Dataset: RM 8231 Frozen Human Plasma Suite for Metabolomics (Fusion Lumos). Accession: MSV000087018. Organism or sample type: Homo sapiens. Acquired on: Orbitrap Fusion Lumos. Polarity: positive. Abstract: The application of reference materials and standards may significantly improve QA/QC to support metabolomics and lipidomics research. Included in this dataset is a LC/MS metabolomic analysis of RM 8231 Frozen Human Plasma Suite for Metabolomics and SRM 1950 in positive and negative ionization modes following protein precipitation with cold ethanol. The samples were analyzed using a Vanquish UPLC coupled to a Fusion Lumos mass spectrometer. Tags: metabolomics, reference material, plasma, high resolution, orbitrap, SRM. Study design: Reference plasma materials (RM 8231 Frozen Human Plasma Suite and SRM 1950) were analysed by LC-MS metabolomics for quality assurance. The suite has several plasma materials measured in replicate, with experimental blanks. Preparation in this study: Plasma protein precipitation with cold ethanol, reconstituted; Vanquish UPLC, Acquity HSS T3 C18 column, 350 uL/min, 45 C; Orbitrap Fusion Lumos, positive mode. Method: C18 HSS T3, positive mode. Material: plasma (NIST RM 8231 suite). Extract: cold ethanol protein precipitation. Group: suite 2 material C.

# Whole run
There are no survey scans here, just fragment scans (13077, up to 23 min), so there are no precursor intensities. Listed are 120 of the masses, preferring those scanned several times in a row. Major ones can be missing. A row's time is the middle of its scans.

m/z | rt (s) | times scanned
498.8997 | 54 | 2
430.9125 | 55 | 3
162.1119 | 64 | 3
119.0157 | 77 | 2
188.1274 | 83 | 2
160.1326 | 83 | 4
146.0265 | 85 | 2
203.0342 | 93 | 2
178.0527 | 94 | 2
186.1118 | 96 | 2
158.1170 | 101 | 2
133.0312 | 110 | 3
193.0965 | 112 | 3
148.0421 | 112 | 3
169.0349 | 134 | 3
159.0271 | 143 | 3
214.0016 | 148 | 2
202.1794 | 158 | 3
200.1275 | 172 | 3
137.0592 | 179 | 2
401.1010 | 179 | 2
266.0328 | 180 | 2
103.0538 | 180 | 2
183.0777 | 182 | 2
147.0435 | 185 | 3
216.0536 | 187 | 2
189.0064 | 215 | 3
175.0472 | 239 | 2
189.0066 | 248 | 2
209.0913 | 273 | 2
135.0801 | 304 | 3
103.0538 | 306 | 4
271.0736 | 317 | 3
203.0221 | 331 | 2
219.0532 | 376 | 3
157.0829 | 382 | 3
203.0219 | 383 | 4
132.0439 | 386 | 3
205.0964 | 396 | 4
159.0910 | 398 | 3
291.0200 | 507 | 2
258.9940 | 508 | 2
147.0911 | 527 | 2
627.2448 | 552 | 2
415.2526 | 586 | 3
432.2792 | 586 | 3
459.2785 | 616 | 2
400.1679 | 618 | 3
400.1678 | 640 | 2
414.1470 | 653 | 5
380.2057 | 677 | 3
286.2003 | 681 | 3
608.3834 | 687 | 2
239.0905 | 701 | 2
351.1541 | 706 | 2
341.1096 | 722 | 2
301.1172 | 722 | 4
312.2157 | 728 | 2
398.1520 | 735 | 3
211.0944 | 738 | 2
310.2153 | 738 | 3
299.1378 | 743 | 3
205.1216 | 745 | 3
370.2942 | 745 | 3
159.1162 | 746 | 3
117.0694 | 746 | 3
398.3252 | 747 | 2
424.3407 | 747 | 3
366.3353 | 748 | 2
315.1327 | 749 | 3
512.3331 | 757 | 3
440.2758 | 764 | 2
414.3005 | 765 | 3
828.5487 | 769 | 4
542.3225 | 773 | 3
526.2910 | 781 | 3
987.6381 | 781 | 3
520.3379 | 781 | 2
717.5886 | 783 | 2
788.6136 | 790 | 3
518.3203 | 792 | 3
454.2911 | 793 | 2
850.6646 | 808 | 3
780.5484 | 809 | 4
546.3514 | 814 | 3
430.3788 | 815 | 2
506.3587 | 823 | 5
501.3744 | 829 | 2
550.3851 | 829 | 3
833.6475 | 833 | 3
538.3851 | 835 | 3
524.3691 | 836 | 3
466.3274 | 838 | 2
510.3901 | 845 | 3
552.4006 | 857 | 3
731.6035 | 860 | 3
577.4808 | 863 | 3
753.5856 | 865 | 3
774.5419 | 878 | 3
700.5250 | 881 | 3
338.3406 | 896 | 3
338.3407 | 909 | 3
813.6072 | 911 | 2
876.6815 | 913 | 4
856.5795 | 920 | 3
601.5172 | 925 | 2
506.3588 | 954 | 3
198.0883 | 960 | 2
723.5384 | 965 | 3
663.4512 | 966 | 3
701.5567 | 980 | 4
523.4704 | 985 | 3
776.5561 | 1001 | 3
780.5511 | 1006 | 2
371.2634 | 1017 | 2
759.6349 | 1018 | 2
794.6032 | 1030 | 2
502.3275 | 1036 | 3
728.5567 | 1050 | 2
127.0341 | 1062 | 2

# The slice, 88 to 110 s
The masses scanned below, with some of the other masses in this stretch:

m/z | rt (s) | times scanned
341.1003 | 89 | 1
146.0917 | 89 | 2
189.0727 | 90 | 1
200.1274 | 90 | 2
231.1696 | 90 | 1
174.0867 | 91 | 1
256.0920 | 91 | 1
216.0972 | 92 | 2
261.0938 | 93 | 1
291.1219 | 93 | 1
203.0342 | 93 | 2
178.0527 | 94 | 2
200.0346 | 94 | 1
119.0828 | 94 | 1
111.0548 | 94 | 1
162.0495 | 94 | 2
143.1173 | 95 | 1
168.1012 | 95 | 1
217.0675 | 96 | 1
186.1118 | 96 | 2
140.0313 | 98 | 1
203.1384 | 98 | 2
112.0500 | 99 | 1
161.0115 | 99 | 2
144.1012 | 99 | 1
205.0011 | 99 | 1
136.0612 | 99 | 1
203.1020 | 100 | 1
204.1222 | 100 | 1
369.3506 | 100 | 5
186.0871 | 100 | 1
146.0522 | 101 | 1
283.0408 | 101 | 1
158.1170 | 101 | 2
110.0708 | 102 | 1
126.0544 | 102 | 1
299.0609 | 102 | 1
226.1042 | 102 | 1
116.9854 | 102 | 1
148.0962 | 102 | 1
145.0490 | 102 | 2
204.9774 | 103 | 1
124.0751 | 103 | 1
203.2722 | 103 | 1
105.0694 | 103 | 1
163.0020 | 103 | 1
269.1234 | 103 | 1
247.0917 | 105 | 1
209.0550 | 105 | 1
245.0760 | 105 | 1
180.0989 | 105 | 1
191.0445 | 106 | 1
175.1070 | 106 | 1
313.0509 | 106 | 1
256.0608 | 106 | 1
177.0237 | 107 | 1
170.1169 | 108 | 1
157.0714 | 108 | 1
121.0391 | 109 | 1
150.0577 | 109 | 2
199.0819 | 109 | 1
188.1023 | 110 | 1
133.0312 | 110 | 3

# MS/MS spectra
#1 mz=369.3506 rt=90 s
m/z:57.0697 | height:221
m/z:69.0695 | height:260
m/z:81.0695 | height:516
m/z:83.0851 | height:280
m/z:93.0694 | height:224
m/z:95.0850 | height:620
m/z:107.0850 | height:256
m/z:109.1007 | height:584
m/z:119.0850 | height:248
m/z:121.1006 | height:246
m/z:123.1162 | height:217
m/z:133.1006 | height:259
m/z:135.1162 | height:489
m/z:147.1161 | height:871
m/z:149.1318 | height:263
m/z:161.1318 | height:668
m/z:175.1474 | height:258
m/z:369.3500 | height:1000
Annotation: Composition C27H45+; not identified further. Estimated probability 1.00. Likely class: Steroids and steroid derivatives.
Annotated peaks: 57.0697: C4H9+ | 69.0695: C5H9+ | 81.0695: C6H9+ | 83.0851: C6H11+ | 93.0694: C7H9+ | 95.0850: C7H11+ | 107.0850: C8H11+ | 109.1007: C8H13+ | 119.0850: C9H11+ | 121.1006: C9H13+ | 123.1162: C9H15+ | 133.1006: C10H13+ | 135.1162: C10H15+ | 147.1161: C11H15+ | 149.1318: C11H17+ | 161.1318: C12H17+ | 175.1474: C13H19+ | 369.3500: C27H45+ (precursor)

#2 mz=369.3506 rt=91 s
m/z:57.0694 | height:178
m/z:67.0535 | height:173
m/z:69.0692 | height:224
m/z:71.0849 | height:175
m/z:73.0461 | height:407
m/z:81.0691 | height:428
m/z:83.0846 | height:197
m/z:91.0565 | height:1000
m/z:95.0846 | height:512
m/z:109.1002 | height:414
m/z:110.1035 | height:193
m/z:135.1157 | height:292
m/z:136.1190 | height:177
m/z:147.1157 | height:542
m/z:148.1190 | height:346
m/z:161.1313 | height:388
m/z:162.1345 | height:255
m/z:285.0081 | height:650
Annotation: Composition C27H45+; not identified further. Estimated probability 0.98. Likely class: Steroids and steroid derivatives. This scan alone may not settle the call.
Annotated peaks: 57.0694: C4H9+ | 67.0535: C5H7+ | 69.0692: C5H9+ | 71.0849: C5H11+ | 81.0691: C6H9+ | 83.0846: C6H11+ | 95.0846: C7H11+ | 109.1002: C8H13+ | 135.1157: C10H15+ | 147.1157: C11H15+ | 161.1313: C12H17+
Structure candidates, most likely first: Cholestan-3-One, CC(C)CCCC(C)C1CCC2C3CCC4CC(=O)CCC4(C)C3CCC12C as [M+H-H2O]+ 16% | 5-beta-cholestan-3-beta,6-beta-diol, CC(C)CCCC(C)C1CCC2C3CC(O)C4CC(O)CCC4(C)C3CCC12C as [M+H-2H2O]+ 6% | 5beta-cholestane-3alpha,7alpha-diol, CC(C)CCCC(C)C1CCC2C3C(O)CC4CC(O)CCC4(C)C3CCC12C as [M+H-2H2O]+ 6% | 5alpha-Hydroxycholesterol, CC(C)CCCC(C)C1CCC2C3CCC4(O)CC(O)CCC4(C)C3CCC12C as [M+H-2H2O]+ 5% | CC(C)CCCC(C)C1CCC2C3CCC4CC(O)CC(O)C4(C)C3CCC12C as [M+H-2H2O]+ 5% | none of these 62%

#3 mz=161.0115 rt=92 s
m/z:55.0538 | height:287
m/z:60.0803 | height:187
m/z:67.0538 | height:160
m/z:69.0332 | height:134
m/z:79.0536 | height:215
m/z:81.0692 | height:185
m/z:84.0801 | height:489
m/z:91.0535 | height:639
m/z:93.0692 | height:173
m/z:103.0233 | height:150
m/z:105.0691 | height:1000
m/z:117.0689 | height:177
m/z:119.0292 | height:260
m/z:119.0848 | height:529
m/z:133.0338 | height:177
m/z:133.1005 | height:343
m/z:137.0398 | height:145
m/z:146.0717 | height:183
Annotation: By mass alone: 69.0332 C4H5O+.

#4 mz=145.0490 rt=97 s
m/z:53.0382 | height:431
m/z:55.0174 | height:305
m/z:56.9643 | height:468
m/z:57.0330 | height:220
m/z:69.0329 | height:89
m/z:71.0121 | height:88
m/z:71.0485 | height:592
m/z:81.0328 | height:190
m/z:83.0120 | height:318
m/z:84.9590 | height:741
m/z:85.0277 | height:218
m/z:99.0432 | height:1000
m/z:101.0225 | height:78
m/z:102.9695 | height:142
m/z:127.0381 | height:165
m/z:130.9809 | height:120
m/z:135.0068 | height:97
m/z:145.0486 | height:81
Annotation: Composition C6H9O4+; not identified further. Possibly formed in the source. Estimated probability 0.99.
Annotated peaks: 53.0382: C4H5+ | 55.0174: C3H3O+ | 57.0330: C3H5O+ | 69.0329: C4H5O+ | 71.0121: C3H3O2+ | 71.0485: C4H7O+ | 81.0328: C5H5O+ | 83.0120: C4H3O2+ | 85.0277: C4H5O2+ | 99.0432: C5H7O2+ | 101.0225: C4H5O3+ | 127.0381: C6H7O3+ | 145.0486: C6H9O4+ (precursor)

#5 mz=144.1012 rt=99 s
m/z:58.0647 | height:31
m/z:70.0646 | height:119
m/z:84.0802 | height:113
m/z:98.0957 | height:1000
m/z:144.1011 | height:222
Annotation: Composition C7H14NO2+; not identified further. Estimated probability 1.00.
Annotated peaks: 70.0646: C4H8N+ | 84.0802: C5H10N+ | 98.0957: C6H12N+ | 144.1011: C7H14NO2+ (precursor)

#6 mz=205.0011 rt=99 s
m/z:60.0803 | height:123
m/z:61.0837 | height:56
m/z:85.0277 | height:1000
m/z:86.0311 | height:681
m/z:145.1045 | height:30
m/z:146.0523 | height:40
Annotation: Reads as calcium adduct ion (CaC5H9O6+). This scan alone may not settle the call. Estimated probability 0.77.

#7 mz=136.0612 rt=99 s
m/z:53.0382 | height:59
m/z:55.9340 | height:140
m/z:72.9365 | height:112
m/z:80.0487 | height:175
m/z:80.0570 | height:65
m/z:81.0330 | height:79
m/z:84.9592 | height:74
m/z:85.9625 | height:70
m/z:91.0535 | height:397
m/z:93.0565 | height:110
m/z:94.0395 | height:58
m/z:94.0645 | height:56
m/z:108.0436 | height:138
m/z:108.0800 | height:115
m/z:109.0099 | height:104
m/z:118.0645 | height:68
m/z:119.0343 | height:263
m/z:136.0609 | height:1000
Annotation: Best ion formula, uncertain: C5H6N5+.

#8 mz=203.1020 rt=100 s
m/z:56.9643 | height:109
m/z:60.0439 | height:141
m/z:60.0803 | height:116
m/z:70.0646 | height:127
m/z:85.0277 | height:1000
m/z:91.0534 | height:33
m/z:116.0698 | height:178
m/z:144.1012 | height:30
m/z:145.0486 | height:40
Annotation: Tentatively Ser-Pro, NC(CO)C(=O)N1CCCC1C(=O)O or a related isomer (C8H14N2O4, [M+H]+). Estimated probability 0.63. Likely class: Carboxylic acids and derivatives.
Annotated peaks: 60.0439: C2H6NO+ | 60.0803: C3H10N+ | 70.0646: C4H8N+ | 85.0277: C4H5O2+ | 116.0698: C5H10NO2+ | 145.0486: C6H9O4+

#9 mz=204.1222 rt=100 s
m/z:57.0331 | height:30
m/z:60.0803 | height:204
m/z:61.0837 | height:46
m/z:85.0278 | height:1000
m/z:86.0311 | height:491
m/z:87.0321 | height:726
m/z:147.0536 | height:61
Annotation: Composition C9H18NO4+; not identified further.

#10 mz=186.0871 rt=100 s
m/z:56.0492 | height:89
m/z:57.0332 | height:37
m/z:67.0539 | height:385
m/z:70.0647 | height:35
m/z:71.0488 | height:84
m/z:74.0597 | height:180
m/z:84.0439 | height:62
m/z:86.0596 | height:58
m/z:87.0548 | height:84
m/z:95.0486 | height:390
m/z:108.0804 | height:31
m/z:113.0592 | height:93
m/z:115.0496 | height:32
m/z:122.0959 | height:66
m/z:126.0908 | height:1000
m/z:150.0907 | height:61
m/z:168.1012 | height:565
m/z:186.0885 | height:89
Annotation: By mass alone: 150.0907 C9H12NO+, 122.0959 C8H12N+, 113.0592 C6H9O2+, 95.0486 C6H7O+, 87.0548 C3H7N2O+, 86.0596 C4H8NO+, 84.0439 C4H6NO+, 74.0597 C3H8NO+, 71.0488 C4H7O+, 67.0539 C5H7+, 56.0492 C3H6N+.

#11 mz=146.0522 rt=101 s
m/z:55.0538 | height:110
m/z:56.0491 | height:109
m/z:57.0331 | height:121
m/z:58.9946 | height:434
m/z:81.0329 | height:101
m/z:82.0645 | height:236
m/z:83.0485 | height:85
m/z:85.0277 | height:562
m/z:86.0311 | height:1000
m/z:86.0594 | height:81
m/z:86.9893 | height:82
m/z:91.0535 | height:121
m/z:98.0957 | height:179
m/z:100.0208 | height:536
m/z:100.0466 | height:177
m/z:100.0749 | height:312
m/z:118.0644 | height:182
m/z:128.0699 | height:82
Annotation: Neutral losses: CH2O2 to 100.0466, C2H4O2 to 86.0311.

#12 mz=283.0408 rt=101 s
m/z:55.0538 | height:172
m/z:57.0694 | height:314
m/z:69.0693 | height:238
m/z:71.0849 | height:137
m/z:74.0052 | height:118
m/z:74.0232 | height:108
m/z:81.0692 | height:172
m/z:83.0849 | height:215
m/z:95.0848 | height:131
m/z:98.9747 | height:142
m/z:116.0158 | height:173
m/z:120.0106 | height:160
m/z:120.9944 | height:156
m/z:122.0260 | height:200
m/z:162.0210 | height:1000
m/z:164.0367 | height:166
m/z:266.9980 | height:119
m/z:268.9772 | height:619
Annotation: [M+H]+ of C8H14N2O5S2; best candidate, uncertain: n-monoacetylcystine, CC(=O)NC(CSSCC(N)C(=O)O)C(=O)O. Estimated probability 0.60. Likely class: Carboxylic acids and derivatives.
Annotated peaks: 55.0538: C4H7+ | 57.0694: C4H9+ | 69.0693: C5H9+ | 71.0849: C5H11+ | 74.0052: C2H4NS+ | 74.0232: C2H4NO2+ | 81.0692: C6H9+ | 83.0849: C6H11+ | 95.0848: C7H11+ | 98.9747: H3O4S+ | 116.0158: C4H6NOS+ | 120.0106: C3H6NO2S+ | 120.9944: C3H5O3S+ | 122.0260: C3H8NO2S+ | 162.0210: C5H8NO3S+ | 164.0367: C5H10NO3S+
Structure candidates for C8H14N2O5S2 [M+H]+, most likely first: n-monoacetylcystine, CC(=O)NC(CSSCC(N)C(=O)O)C(=O)O 60% | CC(=O)C(N)(CSSCC(N)C(=O)O)C(=O)O 4% | none of these 36%

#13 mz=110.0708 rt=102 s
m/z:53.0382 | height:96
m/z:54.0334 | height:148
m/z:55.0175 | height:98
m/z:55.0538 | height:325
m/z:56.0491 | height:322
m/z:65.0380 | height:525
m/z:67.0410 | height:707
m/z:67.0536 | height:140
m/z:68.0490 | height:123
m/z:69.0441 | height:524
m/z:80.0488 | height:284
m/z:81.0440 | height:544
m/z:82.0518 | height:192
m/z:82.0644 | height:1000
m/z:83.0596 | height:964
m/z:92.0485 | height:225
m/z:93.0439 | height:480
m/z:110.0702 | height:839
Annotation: Composition C5H8N3+; not identified further. Possibly formed in the source. Estimated probability 1.00.
Annotated peaks: 53.0382: C4H5+ | 54.0334: C3H4N+ | 55.0538: C4H7+ | 56.0491: C3H6N+ | 68.0490: C4H6N+ | 69.0441: C3H5N2+ | 81.0440: C4H5N2+ | 83.0596: C4H7N2+ | 93.0439: C5H5N2+ | 110.0702: C5H8N3+ (precursor)

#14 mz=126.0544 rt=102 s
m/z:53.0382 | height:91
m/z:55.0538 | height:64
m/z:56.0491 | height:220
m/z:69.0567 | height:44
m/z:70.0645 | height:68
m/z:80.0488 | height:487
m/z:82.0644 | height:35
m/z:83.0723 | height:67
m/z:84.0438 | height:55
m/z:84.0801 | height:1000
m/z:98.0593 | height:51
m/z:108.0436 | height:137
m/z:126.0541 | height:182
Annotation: Likely formula C6H7NO2 ([M+H]+, ion C6H8NO2+).

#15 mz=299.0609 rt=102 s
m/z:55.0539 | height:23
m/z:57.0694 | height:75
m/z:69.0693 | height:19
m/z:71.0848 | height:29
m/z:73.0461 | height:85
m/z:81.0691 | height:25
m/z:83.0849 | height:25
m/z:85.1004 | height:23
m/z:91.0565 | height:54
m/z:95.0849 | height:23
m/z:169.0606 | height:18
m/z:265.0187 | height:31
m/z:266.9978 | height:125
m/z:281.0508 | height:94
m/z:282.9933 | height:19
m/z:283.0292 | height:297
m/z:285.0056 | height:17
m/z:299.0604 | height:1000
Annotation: By mass alone: 95.0849 C7H11+, 85.1004 C6H13+, 83.0849 C6H11+, 81.0691 C6H9+, 71.0848 C5H11+, 69.0693 C5H9+, 57.0694 C4H9+, 55.0539 C4H7+.

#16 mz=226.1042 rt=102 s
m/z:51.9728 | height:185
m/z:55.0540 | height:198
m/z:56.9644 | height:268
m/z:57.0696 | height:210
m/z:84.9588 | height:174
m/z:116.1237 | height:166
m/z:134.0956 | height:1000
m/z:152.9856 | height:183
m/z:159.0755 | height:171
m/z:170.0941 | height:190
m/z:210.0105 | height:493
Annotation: Composition C9H17NNaO4+; not identified further. Another ion of the same compound would help confirm this.

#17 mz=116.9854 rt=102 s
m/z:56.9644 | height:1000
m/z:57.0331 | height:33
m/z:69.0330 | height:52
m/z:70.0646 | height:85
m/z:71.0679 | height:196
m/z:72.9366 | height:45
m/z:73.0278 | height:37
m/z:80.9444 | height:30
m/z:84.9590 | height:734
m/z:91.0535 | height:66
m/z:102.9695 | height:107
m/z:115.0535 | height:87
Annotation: Likely inorganic or metal-containing ion. Estimated probability 0.80.

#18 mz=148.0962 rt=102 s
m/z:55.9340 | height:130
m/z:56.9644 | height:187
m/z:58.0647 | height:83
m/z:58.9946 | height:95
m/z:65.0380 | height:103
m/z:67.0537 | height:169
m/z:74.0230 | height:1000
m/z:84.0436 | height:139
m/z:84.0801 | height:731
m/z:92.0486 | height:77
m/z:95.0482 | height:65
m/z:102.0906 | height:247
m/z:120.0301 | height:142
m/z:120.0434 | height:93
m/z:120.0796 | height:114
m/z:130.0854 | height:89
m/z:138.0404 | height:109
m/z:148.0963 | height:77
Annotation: Composition C6H14NO3+; not identified further. Estimated probability 1.00. Likely class: Carboxylic acids and derivatives.
Annotated peaks: 58.0647: C3H8N+ | 65.0380: C5H5+ | 67.0537: C5H7+ | 74.0230: C2H4NO2+ | 84.0436: C4H6NO+ | 84.0801: C5H10N+ | 95.0482: C6H7O+ | 102.0906: C5H12NO+ | 130.0854: C6H12NO2+ | 148.0963: C6H14NO3+ (precursor)

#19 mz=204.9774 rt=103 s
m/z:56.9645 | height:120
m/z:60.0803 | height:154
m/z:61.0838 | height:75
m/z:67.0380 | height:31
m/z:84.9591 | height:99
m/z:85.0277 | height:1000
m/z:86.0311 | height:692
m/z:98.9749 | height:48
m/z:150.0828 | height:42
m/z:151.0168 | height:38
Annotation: Unknown.

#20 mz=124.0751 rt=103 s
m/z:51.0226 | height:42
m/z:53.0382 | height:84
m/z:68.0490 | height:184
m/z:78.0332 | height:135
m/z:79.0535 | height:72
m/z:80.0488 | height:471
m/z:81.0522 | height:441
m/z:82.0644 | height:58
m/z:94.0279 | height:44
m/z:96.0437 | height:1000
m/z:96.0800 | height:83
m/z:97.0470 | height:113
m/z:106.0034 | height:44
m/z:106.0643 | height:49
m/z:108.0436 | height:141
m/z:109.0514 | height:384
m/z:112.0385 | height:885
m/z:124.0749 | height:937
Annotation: Likely formula C7H9NO ([M+H]+, ion C7H10NO+). Estimated probability 0.71.
Annotated peaks: 51.0226: C4H3+ | 53.0382: C4H5+ | 68.0490: C4H6N+ | 78.0332: C5H4N+ | 79.0535: C6H7+ | 80.0488: C5H6N+ | 82.0644: C5H8N+ | 94.0279: C5H4NO+ | 96.0437: C5H6NO+ | 96.0800: C6H10N+ | 106.0643: C7H8N+ | 108.0436: C6H6NO+ | 109.0514: C6H7NO+• | 124.0749: C7H10NO+ (precursor)

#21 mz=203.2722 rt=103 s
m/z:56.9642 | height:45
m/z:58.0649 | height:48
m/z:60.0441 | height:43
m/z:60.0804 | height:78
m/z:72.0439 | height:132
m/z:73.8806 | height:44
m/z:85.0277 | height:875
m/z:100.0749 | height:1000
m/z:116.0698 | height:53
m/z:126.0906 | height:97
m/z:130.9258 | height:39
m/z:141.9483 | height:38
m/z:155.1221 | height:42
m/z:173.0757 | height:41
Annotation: Unassigned.

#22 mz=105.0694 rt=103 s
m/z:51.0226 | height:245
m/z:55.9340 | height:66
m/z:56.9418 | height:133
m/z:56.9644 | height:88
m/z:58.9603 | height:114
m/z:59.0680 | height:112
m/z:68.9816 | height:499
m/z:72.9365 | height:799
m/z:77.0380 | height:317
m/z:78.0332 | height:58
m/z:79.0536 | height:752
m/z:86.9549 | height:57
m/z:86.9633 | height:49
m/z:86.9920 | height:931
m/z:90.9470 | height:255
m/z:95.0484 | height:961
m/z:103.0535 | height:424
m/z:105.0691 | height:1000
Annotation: Best ion formula, uncertain: C8H9+.

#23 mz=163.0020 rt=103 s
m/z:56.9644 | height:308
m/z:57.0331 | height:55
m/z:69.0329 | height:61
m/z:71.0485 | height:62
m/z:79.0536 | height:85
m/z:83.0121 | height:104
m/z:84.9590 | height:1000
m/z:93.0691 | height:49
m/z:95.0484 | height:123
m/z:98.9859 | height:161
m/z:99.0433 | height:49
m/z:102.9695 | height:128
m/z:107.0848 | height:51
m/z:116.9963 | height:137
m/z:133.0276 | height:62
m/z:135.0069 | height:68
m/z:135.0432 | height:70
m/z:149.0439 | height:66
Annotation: Reads as calcium adduct ion (CaC2H7N2O4+). Estimated probability 0.62.

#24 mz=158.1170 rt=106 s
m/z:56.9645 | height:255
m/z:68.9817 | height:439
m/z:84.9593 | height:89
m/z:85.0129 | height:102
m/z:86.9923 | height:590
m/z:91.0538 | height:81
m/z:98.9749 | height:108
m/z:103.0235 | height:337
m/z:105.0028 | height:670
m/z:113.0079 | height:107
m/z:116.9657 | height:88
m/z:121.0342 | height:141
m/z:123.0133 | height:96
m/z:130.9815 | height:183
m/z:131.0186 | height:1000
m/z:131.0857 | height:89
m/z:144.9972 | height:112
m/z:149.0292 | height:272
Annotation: Composition C8H16NO2+; not identified further. This scan alone may not settle the call. Some main peaks are unassigned, so the spectrum may be mixed.

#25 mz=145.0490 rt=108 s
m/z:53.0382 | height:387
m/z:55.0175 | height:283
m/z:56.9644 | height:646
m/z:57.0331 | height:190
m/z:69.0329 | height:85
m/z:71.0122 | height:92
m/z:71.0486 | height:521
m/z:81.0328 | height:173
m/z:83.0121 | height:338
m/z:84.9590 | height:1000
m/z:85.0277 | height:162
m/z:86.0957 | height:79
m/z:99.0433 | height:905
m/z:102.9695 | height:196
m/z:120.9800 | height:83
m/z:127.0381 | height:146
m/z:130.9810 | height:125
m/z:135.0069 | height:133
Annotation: Composition C6H9O4+; not identified further. Estimated probability 0.99.
Annotated peaks: 53.0382: C4H5+ | 55.0175: C3H3O+ | 57.0331: C3H5O+ | 69.0329: C4H5O+ | 71.0122: C3H3O2+ | 71.0486: C4H7O+ | 81.0328: C5H5O+ | 83.0121: C4H3O2+ | 85.0277: C4H5O2+ | 99.0433: C5H7O2+ | 127.0381: C6H7O3+

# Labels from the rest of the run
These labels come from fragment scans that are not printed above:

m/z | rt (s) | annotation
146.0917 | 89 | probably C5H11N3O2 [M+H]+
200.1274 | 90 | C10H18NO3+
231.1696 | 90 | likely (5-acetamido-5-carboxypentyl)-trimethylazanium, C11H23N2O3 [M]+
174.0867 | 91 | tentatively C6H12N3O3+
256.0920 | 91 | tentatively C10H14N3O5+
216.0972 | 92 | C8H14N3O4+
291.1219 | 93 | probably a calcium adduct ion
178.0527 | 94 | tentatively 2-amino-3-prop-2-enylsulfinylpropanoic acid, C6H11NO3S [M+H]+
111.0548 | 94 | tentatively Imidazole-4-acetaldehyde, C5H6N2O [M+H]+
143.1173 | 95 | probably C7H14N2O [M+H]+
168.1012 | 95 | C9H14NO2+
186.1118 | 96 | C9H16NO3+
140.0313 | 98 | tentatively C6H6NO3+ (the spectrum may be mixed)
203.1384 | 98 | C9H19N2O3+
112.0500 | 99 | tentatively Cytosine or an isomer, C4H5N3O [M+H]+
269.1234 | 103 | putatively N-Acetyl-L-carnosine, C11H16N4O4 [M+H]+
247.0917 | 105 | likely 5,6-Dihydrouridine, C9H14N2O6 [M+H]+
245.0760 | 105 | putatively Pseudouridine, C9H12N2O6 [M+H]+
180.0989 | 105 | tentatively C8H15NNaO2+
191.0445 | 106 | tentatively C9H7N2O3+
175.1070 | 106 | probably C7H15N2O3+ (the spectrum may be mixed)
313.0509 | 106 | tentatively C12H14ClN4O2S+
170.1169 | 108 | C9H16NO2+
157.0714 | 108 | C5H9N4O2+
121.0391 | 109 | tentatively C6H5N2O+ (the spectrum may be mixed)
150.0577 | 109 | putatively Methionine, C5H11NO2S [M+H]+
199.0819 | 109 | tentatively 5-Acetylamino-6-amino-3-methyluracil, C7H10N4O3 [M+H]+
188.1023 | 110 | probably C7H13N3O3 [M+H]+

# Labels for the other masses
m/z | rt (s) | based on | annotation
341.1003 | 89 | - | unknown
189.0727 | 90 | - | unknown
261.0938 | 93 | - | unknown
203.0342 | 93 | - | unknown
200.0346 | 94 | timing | probably [M+Na]+ of the molecule that gives 178.0527 (tentatively 2-amino-3-prop-2-enylsulfinylpropanoic acid)
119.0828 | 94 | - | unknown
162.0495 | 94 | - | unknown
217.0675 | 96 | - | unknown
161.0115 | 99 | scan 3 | unknown
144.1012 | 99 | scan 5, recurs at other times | C7H14NO2+ (perhaps background, or a peak's tail)
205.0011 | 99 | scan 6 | probably a calcium adduct ion
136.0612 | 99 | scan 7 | tentatively C5H6N5+
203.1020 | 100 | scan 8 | tentatively Ser-Pro or an isomer, C8H14N2O4 [M+H]+
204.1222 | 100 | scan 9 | probably C9H18NO4+
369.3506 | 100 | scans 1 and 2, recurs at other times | C27H45+ (perhaps background, or a peak's tail)
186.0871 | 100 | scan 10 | unknown
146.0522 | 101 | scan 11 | unknown
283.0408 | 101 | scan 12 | tentatively n-monoacetylcystine, C8H14N2O5S2 [M+H]+
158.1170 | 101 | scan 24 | probably C8H16NO2+ (the spectrum may be mixed)
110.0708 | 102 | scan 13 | C5H8N3+
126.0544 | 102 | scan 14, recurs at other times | probably C6H7NO2 [M+H]+ (perhaps background, or a peak's tail)
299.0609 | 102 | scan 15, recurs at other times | unknown (perhaps background, or a peak's tail)
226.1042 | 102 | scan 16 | probably C9H17NNaO4+
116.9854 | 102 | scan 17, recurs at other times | probably an inorganic or metal-containing ion (perhaps background, or a peak's tail)
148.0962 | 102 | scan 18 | C6H14NO3+
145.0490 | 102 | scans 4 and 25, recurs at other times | C6H9O4+ (perhaps background, or a peak's tail)
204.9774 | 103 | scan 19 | unknown
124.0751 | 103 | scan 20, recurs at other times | probably C7H9NO [M+H]+ (perhaps background, or a peak's tail)
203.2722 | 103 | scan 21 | unknown
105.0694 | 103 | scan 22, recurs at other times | tentatively C8H9+ (perhaps background, or a peak's tail)
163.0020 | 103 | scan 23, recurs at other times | probably a calcium adduct ion (perhaps background, or a peak's tail)
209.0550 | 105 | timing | probably [M+H-2H2O]+ of the molecule that gives 245.0760 (putatively Pseudouridine)
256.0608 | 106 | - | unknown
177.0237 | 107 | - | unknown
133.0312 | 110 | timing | probably [M+H-NH3]+ of the molecule that gives 150.0577 (putatively Methionine)

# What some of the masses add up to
- At 94 s, 2 masses probably come from one molecule, tentatively 2-amino-3-prop-2-enylsulfinylpropanoic acid (C6H11NO3S): 178.0527 [M+H]+ and 200.0346 [M+Na]+.
- At 105 s, 2 masses probably come from one molecule, putatively Pseudouridine (C9H12N2O6): 245.0760 [M+H]+ and 209.0550 [M+H-2H2O]+.
- At 109 s, 2 masses probably come from one molecule, putatively Methionine (C5H11NO2S): 150.0577 [M+H]+ and 133.0312 [M+H-NH3]+.